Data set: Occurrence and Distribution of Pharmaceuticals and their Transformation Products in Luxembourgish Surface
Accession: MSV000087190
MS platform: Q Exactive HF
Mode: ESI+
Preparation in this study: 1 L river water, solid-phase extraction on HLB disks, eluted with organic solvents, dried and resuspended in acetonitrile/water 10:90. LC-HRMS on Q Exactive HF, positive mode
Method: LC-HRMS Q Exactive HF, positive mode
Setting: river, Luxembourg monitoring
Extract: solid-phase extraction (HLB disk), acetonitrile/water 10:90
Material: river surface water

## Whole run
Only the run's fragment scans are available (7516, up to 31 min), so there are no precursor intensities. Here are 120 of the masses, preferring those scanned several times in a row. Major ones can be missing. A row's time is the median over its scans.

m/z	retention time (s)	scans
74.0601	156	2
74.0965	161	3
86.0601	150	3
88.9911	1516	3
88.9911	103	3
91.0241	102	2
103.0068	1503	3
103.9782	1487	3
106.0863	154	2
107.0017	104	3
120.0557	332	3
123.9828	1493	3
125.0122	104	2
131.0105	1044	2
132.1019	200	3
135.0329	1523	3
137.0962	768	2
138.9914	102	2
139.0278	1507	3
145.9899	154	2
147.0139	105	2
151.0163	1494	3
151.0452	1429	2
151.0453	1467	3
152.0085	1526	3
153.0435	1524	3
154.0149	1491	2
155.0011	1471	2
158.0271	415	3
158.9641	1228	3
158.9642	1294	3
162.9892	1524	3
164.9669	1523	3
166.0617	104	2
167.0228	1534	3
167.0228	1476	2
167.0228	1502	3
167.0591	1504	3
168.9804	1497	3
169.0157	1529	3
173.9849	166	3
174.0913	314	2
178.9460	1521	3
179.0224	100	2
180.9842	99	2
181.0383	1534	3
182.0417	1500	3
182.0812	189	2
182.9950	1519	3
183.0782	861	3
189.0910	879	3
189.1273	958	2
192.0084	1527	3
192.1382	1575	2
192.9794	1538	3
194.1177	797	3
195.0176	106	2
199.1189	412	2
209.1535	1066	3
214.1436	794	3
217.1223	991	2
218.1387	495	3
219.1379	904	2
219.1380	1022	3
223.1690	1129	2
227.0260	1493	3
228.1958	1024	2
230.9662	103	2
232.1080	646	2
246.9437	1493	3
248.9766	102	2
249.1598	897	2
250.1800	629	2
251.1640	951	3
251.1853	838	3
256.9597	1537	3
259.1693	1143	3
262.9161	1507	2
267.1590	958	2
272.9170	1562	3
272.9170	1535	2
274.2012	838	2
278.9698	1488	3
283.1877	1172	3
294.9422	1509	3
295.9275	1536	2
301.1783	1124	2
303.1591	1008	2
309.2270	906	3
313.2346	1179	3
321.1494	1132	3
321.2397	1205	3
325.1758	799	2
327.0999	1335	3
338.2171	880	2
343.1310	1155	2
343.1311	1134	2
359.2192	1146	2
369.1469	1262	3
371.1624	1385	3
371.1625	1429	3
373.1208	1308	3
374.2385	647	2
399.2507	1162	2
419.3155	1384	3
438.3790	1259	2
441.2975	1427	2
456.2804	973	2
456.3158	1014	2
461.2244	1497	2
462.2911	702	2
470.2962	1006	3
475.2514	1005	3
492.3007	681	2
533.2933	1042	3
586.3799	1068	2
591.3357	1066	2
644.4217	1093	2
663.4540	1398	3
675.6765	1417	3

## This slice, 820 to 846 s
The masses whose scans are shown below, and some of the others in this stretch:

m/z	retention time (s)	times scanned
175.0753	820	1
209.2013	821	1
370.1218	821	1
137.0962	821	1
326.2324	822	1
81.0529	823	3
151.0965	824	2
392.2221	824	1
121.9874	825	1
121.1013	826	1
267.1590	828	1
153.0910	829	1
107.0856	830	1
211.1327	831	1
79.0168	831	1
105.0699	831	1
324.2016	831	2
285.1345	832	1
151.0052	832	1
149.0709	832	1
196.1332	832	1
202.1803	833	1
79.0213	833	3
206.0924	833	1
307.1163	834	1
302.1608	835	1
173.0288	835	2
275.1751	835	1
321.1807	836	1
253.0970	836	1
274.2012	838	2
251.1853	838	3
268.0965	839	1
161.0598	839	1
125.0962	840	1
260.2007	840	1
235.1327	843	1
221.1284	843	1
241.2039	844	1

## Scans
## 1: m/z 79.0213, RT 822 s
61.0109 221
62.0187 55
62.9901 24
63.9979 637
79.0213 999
Best structure, with high confidence: Dimethyl sulfoxide, C[S+](C)[O-] (C2H6OS, [M+H]+). Confidence 0.90.
Chance of each structure for C2H6OS [M+H]+:
  Dimethyl sulfoxide, C[S+](C)[O-] (90%)
  other (10%)
Annotated peaks:
  79.0213 C2H7OS+ precursor
  61.0109 C2H5S+ (H2O lost)

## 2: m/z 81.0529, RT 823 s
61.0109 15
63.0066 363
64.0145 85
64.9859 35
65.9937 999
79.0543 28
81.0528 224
Best ion formula, uncertain: C5H6N+. What was isolated is the M+1 isotope of that ion.

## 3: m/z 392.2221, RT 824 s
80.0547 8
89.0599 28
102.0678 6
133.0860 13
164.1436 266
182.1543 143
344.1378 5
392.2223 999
Ion formula C25H30NO3+; adduct and structure open. Confidence 1.00. Class: Benzene and substituted derivatives.
Annotated peaks:
  392.2223 C25H30NO3+ precursor
  182.1543 C11H20NO+
  164.1436 C11H18N+

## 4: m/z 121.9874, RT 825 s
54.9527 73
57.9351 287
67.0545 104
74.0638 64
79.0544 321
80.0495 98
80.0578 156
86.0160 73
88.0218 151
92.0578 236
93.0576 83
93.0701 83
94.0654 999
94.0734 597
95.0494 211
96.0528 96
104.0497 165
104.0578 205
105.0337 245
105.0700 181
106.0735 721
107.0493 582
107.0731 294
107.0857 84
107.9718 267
Unknown.

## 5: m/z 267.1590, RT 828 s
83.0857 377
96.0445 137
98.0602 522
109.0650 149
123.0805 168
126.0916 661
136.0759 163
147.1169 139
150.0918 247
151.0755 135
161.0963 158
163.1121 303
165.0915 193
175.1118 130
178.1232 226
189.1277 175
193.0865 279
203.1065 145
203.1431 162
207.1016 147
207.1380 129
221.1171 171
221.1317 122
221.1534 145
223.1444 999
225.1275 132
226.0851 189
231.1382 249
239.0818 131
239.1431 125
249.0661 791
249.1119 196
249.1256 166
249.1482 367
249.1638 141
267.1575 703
Best ion formula, uncertain: C15H23O4+.

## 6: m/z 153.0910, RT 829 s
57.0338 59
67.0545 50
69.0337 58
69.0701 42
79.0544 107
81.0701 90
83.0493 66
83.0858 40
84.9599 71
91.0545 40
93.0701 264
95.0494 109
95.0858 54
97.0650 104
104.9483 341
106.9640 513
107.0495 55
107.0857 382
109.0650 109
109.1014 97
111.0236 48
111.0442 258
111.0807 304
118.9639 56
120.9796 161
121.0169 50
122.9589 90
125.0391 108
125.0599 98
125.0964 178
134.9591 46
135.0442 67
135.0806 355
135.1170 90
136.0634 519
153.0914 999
Ion formula C9H13O2+; adduct and structure open. Confidence 0.96.
Annotated peaks:
  153.0914 C9H13O2+ precursor
  135.0806 C9H11O+ (H2O lost)
  125.0964 C8H13O+ (CO lost)
  125.0599 C7H9O2+ (C2H4 lost)
  111.0807 C7H11O+ (C2H2O lost)
  111.0442 C6H7O2+ (C3H6 lost)
  109.1014 C8H13+ (CO2 lost)
  109.0650 C7H9O+ (C2H4O lost)
  107.0857 C8H11+ (CH2O2 lost)
  107.0495 C7H7O+ (C2H6O lost)
  97.0650 C6H9O+ (C3H4O lost)
  95.0858 C7H11+ (C2H2O2 lost)
  95.0494 C6H7O+ (C3H6O lost)
  93.0701 C7H9+ (C2H4O2 lost)
  91.0545 C7H7+ (C2H6O2 lost)
  83.0858 C6H11+ (C3H2O2 lost)
  83.0493 C5H7O+ (C4H6O lost)
  81.0701 C6H9+ (C3H4O2 lost)
  79.0544 C6H7+ (C3H6O2 lost)
  69.0701 C5H9+ (C4H4O2 lost)
  69.0337 C4H5O+ (C5H8O lost)
  67.0545 C5H7+ (C4H6O2 lost)
  57.0338 C3H5O+ (C6H8O lost)

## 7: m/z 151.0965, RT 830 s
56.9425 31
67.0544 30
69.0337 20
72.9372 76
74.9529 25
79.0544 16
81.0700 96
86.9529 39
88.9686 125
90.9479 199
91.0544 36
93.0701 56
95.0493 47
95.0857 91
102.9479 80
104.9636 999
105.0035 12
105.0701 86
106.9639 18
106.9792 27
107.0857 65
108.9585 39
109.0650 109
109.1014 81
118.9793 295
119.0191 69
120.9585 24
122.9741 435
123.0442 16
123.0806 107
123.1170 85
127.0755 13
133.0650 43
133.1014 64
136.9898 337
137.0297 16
Likely formula C6H14O4 ([M+H]+, ion C6H15O4+). Much of the strong signal is not assigned to this ion.

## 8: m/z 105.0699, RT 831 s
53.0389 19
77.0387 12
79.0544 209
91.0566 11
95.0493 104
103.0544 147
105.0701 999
Ion formula C8H9+; adduct and structure open.

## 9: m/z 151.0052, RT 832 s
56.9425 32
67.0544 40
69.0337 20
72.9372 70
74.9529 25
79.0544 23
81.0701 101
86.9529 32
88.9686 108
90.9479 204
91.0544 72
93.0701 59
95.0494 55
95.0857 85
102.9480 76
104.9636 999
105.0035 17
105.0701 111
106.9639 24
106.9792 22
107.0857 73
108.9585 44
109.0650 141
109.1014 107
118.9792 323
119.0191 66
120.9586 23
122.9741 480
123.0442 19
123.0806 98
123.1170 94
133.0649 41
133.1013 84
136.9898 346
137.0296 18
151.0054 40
Reads as inorganic or metal-containing ion. Confidence 0.80.

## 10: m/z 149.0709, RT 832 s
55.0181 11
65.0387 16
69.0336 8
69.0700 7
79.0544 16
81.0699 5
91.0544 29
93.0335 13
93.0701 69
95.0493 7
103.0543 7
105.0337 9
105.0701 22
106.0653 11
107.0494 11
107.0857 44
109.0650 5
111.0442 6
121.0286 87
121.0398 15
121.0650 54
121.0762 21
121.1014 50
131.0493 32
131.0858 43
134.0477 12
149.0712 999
Ion formula C8H9N2O+; adduct and structure open.

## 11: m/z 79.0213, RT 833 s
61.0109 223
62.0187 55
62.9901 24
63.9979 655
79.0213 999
Best structure, with high confidence: Dimethyl sulfoxide, C[S+](C)[O-] (C2H6OS, [M+H]+). Confidence 0.90.
Chance of each structure for C2H6OS [M+H]+:
  Dimethyl sulfoxide, C[S+](C)[O-] (90%)
  other (10%)
Annotated peaks:
  79.0213 C2H7OS+ precursor
  61.0109 C2H5S+ (H2O lost)

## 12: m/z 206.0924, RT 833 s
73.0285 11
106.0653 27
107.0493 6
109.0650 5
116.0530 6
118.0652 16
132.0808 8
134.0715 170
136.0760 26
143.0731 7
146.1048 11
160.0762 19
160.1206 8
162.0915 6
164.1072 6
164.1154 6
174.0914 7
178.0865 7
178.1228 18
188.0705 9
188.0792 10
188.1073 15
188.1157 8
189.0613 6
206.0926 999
Likely formula C10H11N3O2 ([M+H]+, ion C10H12N3O2+). Confidence 0.85.
Annotated peaks:
  206.0926 C10H12N3O2+ precursor
  134.0715 C7H8N3+ (C3H4O2 lost)
  132.0808 C9H10N+ (CH2N2O2 lost)
  118.0652 C8H8N+ (C2H4N2O2 lost)
  106.0653 C7H8N+
  73.0285 C3H5O2+

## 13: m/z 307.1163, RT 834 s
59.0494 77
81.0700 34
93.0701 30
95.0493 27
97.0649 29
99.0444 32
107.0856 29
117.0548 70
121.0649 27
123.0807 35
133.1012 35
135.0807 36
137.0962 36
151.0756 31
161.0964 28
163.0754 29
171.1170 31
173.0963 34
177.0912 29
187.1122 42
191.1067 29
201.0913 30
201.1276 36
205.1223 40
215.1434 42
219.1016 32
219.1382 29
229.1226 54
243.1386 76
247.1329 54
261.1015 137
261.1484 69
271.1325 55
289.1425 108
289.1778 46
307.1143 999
Best ion formula, uncertain: C14H20NaO6+. Another ion of the same compound would help confirm this. Confidence 0.66.
Annotated peaks:
  307.1143 C14H20NaO6+ precursor
  219.1016 C13H15O3+
  205.1223 C13H17O2+
  201.0913 C13H13O2+
  191.1067 C12H15O2+
  187.1122 C13H15O+
  177.0912 C11H13O2+
  173.0963 C12H13O+
  171.1170 C13H15+
  163.0754 C10H11O2+
  161.0964 C11H13O+
  151.0756 C9H11O2+
  137.0962 C9H13O+
  135.0807 C9H11O+
  133.1012 C10H13+
  123.0807 C8H11O+
  121.0649 C8H9O+
  117.0548 C5H9O3+
  107.0856 C8H11+
  99.0444 C5H7O2+
  97.0649 C6H9O+
  95.0493 C6H7O+
  93.0701 C7H9+
  81.0700 C6H9+
  59.0494 C3H7O+

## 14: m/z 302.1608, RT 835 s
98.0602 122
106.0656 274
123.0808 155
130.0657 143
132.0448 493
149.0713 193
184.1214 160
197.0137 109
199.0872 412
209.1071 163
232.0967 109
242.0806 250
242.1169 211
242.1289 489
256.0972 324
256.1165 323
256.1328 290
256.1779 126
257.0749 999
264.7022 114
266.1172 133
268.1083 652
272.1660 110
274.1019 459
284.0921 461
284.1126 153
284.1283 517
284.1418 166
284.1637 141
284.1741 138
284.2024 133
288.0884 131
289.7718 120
Fragments with one fitting formula: 123.0808 C8H11O+, 106.0656 C7H8N+, 98.0602 C5H8NO+.

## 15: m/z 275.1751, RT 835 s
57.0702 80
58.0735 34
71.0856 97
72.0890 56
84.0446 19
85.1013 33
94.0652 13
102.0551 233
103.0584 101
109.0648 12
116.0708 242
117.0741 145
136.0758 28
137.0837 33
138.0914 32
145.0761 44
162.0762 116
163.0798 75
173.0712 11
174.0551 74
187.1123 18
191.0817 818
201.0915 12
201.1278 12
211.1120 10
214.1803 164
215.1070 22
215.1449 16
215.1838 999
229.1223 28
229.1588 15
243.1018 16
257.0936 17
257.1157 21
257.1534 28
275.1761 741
Fragments with one fitting formula: 116.0708 C5H10NO2+, 102.0551 C4H8NO2+, 71.0856 C5H11+, 57.0702 C4H9+.

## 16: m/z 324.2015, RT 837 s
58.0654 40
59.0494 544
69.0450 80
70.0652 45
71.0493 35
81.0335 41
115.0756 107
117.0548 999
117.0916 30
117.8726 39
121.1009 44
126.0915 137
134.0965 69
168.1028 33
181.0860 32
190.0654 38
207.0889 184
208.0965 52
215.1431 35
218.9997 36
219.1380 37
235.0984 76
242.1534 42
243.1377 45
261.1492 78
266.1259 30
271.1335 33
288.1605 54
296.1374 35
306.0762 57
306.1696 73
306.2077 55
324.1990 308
Best ion formula, uncertain: C14H30NO7+. This spectrum alone may not be enough to confirm it. Confidence 0.68.
Annotated peaks:
  324.1990 C14H30NO7+ precursor
  208.0965 C11H14NO3+
  121.1009 C9H13+
  117.0548 C5H9O3+
  115.0756 C6H11O2+
  81.0335 C5H5O+
  59.0494 C3H7O+

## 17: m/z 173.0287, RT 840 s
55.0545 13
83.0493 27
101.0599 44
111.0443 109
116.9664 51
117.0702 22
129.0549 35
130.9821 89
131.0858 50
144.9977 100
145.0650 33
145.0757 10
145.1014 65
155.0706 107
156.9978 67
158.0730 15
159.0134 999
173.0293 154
Losses from the precursor: C2H4 to 144.9977. Fragments with one fitting formula: 111.0443 C6H7O2+.

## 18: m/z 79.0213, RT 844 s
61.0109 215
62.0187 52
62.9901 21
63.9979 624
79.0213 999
Best structure, with high confidence: Dimethyl sulfoxide, C[S+](C)[O-] (C2H6OS, [M+H]+). Confidence 0.90.
Chance of each structure for C2H6OS [M+H]+:
  Dimethyl sulfoxide, C[S+](C)[O-] (90%)
  other (10%)
Annotated peaks:
  79.0213 C2H7OS+ precursor
  61.0109 C2H5S+ (H2O lost)

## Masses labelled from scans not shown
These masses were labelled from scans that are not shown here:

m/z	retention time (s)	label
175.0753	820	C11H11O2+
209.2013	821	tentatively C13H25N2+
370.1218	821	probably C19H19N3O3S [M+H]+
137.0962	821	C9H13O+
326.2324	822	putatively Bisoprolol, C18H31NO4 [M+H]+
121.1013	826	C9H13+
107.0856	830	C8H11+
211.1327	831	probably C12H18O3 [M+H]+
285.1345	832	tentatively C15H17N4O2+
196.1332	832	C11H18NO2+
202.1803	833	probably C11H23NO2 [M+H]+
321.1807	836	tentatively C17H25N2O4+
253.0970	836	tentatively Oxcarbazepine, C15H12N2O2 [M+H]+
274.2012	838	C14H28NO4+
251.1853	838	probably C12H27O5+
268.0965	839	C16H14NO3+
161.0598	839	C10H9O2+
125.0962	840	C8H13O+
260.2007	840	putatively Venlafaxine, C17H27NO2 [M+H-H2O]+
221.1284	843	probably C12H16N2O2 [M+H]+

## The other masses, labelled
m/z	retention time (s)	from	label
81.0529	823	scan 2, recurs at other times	perhaps an isotope peak of C5H6N+ (perhaps background, or a peak's tail)
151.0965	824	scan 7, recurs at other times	probably C6H14O4 [M+H]+ (the spectrum may be mixed) (perhaps background, or a peak's tail)
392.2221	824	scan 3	C25H30NO3+
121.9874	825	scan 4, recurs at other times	not assigned (perhaps background, or a peak's tail)
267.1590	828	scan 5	tentatively C15H23O4+
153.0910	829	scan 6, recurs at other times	C9H13O2+ (perhaps background, or a peak's tail)
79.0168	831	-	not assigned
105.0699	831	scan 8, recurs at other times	probably C8H9+ (perhaps background, or a peak's tail)
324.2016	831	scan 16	tentatively C14H30NO7+
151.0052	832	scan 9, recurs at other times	probably an inorganic or metal-containing ion (perhaps background, or a peak's tail)
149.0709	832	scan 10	probably C8H9N2O+
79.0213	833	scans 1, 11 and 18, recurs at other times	Dimethyl sulfoxide, C2H6OS [M+H]+, usually a lab contaminant (perhaps background, or a peak's tail)
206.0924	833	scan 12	probably C10H11N3O2 [M+H]+
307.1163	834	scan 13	tentatively C14H20NaO6+
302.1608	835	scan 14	not assigned
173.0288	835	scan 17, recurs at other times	not assigned (perhaps background, or a peak's tail)
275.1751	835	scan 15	not assigned
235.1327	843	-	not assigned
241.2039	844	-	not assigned